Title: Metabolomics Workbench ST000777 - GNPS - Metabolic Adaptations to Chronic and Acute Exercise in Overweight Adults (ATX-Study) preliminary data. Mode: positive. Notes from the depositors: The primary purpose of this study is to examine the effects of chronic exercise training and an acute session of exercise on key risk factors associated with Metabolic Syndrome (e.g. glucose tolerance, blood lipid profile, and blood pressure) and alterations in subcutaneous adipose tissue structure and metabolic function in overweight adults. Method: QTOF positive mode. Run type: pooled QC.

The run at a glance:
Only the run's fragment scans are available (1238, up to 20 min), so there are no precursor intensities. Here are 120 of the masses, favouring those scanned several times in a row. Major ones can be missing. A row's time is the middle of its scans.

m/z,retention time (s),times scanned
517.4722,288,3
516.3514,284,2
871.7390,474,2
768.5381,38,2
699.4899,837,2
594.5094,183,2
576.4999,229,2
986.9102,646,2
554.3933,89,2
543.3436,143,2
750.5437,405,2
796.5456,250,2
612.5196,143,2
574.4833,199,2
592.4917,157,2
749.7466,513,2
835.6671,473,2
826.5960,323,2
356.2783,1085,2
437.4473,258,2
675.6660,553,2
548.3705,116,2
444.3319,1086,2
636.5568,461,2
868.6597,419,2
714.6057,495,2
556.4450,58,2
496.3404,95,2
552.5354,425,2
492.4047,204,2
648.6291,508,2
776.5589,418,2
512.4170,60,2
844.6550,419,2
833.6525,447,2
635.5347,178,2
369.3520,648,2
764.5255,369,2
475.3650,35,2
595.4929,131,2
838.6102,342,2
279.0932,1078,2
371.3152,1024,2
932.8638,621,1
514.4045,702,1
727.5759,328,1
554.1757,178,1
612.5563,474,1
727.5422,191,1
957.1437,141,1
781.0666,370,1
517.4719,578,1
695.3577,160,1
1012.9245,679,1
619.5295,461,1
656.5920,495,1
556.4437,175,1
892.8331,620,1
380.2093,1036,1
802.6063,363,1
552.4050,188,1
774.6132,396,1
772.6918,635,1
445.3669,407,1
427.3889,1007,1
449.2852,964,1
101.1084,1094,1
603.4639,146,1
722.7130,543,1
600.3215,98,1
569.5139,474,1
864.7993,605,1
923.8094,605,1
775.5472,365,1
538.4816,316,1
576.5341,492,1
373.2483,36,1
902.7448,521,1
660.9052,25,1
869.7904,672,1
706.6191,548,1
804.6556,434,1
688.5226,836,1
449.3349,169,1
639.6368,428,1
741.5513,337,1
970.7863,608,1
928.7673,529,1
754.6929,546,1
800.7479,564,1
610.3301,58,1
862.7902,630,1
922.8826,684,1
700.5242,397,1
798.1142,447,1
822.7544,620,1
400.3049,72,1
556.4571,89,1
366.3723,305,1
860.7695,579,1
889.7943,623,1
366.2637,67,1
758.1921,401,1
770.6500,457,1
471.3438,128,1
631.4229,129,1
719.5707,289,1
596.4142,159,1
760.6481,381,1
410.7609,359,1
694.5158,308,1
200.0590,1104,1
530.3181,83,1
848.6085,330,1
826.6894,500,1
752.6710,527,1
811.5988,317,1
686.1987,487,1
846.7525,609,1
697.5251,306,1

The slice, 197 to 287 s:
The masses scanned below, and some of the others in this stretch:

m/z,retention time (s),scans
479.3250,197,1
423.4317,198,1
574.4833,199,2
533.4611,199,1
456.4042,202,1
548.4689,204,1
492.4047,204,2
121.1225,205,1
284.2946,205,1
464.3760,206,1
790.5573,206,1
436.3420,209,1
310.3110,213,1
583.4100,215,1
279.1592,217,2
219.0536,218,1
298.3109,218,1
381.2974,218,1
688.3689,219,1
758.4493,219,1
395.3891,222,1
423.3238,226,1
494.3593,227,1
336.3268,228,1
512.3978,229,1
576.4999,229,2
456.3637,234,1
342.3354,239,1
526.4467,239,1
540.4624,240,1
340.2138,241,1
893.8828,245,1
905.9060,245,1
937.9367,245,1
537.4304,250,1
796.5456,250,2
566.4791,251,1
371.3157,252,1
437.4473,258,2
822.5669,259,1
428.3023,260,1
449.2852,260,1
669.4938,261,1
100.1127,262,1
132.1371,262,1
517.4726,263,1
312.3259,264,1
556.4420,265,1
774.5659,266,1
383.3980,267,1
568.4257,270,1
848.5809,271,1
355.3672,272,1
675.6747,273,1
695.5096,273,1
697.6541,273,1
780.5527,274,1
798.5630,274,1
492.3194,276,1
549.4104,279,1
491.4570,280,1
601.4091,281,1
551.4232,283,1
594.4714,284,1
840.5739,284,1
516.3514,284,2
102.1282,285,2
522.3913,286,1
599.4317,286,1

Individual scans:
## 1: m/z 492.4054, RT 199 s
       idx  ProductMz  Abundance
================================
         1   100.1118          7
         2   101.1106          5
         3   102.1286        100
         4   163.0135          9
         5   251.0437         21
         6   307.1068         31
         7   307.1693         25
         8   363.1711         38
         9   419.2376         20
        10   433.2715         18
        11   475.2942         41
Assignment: Low-mass fragments fit 102.1286 C6H16N+, 100.1118 C6H14N+. No confident formula. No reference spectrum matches.

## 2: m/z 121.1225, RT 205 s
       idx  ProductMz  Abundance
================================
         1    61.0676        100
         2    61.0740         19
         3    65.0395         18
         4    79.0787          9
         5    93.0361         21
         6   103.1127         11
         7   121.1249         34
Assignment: Ion formula probably C6H17O2+. Much of the strong signal is not assigned to this ion.

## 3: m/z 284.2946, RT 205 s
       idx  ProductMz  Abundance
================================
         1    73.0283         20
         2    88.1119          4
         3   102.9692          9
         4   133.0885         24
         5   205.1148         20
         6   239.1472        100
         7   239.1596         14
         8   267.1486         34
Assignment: Ion formula probably C18H38NO+.

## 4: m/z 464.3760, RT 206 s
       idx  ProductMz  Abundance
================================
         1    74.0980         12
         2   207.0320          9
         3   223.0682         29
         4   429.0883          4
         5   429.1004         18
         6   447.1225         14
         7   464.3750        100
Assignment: Reads as siloxane background ion. A better scan would help confirm this.

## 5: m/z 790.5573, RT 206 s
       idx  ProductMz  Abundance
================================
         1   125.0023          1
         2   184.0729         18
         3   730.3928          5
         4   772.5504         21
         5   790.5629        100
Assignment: C42H81NO10P+; most likely C42H80NO10P as [M+H]+. No structure assigned.
Peaks: m/z 184.0729 C5H15NO4P+; m/z 772.5504 C42H79NO9P+ (loss of H2O); m/z 790.5629 precursor

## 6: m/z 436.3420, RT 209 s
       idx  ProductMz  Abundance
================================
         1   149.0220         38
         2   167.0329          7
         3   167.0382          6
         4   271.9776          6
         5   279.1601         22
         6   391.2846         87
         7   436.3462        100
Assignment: C26H46NO4+; most likely C26H42O4 as [M+NH4]+. No structure assigned. Likely class: Benzene and substituted derivatives.
Peaks: m/z 279.1601 C16H23O4+; m/z 391.2846 C24H39O4+ (loss of C2H7N); m/z 436.3462 precursor

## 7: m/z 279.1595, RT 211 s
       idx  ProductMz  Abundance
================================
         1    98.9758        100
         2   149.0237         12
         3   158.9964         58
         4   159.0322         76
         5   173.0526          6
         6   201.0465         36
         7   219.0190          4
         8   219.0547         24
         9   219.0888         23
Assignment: Ion formula probably C16H23O4+. May be an in-source fragment. Much of the strong signal is not assigned to this ion.

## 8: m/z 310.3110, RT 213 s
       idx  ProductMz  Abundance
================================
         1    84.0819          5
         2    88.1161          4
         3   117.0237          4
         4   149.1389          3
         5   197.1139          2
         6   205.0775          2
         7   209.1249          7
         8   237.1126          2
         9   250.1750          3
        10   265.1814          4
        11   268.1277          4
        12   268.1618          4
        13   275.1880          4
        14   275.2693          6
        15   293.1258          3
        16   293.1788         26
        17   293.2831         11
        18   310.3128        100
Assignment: Ion formula probably C20H40NO+.

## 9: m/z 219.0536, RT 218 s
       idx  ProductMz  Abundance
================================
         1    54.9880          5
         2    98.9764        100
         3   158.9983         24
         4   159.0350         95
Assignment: Reads as metal adduct ion.

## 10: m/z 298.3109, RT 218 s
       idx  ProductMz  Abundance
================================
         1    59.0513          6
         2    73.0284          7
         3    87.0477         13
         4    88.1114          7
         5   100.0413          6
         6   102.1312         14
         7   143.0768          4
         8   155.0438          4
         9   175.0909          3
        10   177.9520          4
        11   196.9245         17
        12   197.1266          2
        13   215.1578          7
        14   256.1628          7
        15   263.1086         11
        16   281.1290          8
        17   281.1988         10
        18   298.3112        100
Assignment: Ion formula probably C19H40NO+.

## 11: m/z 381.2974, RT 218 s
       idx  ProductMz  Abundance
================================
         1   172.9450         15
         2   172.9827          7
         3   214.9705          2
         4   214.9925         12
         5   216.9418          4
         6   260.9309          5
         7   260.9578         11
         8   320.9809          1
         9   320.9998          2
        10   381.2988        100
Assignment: Ion formula probably C21H42NaO4+. This ion alone may not settle the call.

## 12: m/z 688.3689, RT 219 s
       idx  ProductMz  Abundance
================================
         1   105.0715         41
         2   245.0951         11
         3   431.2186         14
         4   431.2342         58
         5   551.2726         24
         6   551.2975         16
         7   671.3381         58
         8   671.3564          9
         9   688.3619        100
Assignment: Low-mass fragments fit 105.0715 C8H9+. Ranked ion formulas (unconfirmed): C32H59NNaO11S+ 0.18. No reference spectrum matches.

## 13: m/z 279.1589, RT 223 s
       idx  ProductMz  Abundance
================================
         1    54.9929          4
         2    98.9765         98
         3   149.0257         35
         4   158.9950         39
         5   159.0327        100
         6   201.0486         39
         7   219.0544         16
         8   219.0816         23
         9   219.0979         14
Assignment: Reads as calcium adduct ion (CaC10H27N2O4+).

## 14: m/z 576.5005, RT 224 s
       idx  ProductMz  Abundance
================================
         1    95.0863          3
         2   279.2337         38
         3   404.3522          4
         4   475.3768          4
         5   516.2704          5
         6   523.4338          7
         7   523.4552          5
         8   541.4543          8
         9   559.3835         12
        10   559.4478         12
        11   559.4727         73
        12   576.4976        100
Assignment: Ion formula probably C36H66NO4+.
Peaks: m/z 95.0863 C7H11+; m/z 279.2337 C18H31O2+; m/z 404.3522 C26H46NO2+; m/z 523.4552 C36H59O2+ (loss of 2 H2O + NH3); m/z 559.4727 C36H63O4+ (loss of NH3); m/z 576.4976 precursor

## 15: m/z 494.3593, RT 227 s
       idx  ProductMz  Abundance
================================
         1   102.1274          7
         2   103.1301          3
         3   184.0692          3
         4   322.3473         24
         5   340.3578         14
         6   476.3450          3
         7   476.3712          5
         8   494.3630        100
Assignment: Likely the lipid LPE O-20:1 (C25H52NO6P, [M+H]+).
Peaks: m/z 102.1274 C6H16N+; m/z 322.3473 C22H44N+; m/z 340.3578 C22H46NO+; m/z 494.3630 precursor

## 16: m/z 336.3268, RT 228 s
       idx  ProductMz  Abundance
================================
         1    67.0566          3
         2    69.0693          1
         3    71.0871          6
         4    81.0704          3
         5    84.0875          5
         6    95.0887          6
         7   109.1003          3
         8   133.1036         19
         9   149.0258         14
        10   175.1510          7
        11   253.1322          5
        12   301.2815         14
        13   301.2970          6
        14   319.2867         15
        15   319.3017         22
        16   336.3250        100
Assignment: Ion formula C22H42NO+; adduct and structure open. A better scan would help confirm this.

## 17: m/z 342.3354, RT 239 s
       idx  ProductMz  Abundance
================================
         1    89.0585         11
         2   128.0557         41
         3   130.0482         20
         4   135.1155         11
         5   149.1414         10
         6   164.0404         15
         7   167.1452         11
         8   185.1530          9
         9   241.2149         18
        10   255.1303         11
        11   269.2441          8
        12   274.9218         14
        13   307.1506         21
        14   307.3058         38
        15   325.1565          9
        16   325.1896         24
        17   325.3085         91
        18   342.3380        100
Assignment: Ion formula C21H44NO2+; adduct and structure open. A better scan would help confirm this.

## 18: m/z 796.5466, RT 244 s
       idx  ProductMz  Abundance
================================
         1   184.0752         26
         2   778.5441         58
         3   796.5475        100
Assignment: C44H79NO9P+; most likely C44H78NO9P as [M+H]+. No structure assigned.
Peaks: m/z 184.0752 C5H15NO4P+; m/z 778.5441 C44H77NO8P+ (loss of H2O); m/z 796.5475 precursor

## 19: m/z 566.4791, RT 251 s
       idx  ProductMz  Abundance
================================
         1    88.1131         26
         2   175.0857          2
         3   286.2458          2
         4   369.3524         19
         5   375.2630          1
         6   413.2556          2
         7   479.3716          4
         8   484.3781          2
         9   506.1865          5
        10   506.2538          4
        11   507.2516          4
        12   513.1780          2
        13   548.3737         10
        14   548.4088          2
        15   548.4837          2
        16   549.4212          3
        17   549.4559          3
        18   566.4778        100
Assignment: Ion formula probably C34H64NO5+.

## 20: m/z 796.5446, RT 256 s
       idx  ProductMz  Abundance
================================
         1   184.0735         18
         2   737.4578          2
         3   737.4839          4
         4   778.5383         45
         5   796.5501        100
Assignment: C44H79NO9P+; most likely C44H78NO9P as [M+H]+. No structure assigned.
Peaks: m/z 184.0735 C5H15NO4P+; m/z 778.5383 C44H77NO8P+ (loss of H2O); m/z 796.5501 precursor

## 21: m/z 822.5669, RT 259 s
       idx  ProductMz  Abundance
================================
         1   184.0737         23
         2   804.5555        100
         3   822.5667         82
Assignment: Likely the lipid PC 38:6;O (C46H80NO9P, [M+H]+).
Peaks: m/z 184.0737 C5H15NO4P+; m/z 804.5555 C46H79NO8P+ (loss of H2O); m/z 822.5667 precursor

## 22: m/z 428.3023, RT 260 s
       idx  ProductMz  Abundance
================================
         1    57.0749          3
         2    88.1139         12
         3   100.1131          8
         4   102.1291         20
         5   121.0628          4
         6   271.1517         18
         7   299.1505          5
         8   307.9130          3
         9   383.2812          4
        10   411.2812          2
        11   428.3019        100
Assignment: Losses from the precursor: CH3NO to 383.2812. Low-mass fragments fit 102.1291 C6H16N+, 100.1131 C6H14N+. No confident formula. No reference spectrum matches.

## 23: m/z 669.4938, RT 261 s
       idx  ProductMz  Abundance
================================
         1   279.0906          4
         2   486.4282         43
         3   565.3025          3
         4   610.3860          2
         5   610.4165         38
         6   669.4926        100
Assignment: Likely the lipid SM 30:1;O2 (C35H71N2O6P, [M+Na]+). This ion alone may not settle the call.
Peaks: m/z 486.4282 C30H57NNaO2+; m/z 669.4926 precursor

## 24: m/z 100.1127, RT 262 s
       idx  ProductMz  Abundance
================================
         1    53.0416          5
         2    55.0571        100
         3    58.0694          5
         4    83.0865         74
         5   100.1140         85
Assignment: Ion formula C6H14N+; adduct and structure open.

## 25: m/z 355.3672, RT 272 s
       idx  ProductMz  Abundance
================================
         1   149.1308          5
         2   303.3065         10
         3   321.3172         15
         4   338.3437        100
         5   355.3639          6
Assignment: Ion formula probably C22H47N2O+. This ion alone may not settle the call.
Peaks: m/z 338.3437 C22H44NO+ (loss of NH3)

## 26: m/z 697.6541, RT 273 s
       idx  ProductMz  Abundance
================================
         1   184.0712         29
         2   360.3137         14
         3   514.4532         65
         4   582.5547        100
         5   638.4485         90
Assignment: Ion formula probably C44H86N2NaO2+. A better scan would help confirm this.

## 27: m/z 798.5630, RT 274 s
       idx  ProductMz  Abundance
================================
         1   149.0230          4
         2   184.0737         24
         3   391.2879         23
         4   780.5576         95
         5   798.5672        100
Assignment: C44H81NO9P+; most likely C44H80NO9P as [M+H]+. No structure assigned.
Peaks: m/z 149.0230 C8H5O3+; m/z 184.0737 C5H15NO4P+; m/z 391.2879 C24H39O4+; m/z 780.5576 C44H79NO8P+ (loss of H2O); m/z 798.5672 precursor

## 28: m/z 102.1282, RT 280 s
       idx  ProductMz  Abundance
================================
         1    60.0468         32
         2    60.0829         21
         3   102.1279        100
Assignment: Ion formula probably C6H16N+.

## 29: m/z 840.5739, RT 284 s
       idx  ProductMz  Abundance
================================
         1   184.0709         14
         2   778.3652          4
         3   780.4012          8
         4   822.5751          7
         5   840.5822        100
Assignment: Ion formula C46H83NO10P+; adduct and structure open.

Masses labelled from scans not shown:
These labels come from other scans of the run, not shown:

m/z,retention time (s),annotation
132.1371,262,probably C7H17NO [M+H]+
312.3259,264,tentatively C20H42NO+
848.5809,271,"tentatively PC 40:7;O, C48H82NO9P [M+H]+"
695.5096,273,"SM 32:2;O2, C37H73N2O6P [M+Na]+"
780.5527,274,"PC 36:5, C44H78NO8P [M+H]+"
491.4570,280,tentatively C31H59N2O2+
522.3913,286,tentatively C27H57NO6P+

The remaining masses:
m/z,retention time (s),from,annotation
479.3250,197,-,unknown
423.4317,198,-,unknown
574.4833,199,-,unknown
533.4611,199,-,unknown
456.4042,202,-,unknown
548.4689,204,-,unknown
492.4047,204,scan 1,unknown
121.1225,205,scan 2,tentatively C6H17O2+ (the spectrum may be mixed)
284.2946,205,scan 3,tentatively C18H38NO+
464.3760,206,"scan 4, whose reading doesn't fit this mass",unknown
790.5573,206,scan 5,probably C42H80NO10P [M+H]+
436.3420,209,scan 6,probably C26H42O4 [M+NH4]+
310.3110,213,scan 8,tentatively C20H40NO+
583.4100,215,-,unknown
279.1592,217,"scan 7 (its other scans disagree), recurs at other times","tentatively C16H23O4+ (the spectrum may be mixed) (perhaps background, or a peak's tail)"
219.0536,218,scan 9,probably a metal adduct ion
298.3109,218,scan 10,tentatively C19H40NO+
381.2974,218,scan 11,tentatively C21H42NaO4+
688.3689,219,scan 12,unknown
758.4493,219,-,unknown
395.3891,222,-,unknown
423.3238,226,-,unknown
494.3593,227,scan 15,"likely LPE O-20:1, C25H52NO6P [M+H]+"
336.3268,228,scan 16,probably C22H42NO+
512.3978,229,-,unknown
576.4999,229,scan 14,tentatively C36H66NO4+
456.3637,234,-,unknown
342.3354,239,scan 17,probably C21H44NO2+
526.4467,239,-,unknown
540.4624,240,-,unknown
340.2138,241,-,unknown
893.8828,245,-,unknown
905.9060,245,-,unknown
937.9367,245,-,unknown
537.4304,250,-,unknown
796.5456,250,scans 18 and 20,probably C44H78NO9P [M+H]+
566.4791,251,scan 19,tentatively C34H64NO5+
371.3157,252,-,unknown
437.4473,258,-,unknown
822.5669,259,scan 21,"likely PC 38:6;O, C46H80NO9P [M+H]+"
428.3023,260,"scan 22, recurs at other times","unknown (perhaps background, or a peak's tail)"
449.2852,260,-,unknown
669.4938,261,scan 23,"likely SM 30:1;O2, C35H71N2O6P [M+Na]+"
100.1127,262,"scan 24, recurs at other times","probably C6H14N+ (perhaps background, or a peak's tail)"
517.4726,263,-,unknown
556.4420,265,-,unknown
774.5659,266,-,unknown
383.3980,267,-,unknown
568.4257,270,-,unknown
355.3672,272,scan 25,tentatively C22H47N2O+
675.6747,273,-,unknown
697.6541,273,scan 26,tentatively C44H86N2NaO2+
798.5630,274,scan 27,probably C44H80NO9P [M+H]+
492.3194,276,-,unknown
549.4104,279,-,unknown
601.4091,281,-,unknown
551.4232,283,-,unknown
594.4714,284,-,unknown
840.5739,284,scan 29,probably C46H83NO10P+
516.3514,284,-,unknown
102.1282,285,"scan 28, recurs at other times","tentatively C6H16N+ (perhaps background, or a peak's tail)"
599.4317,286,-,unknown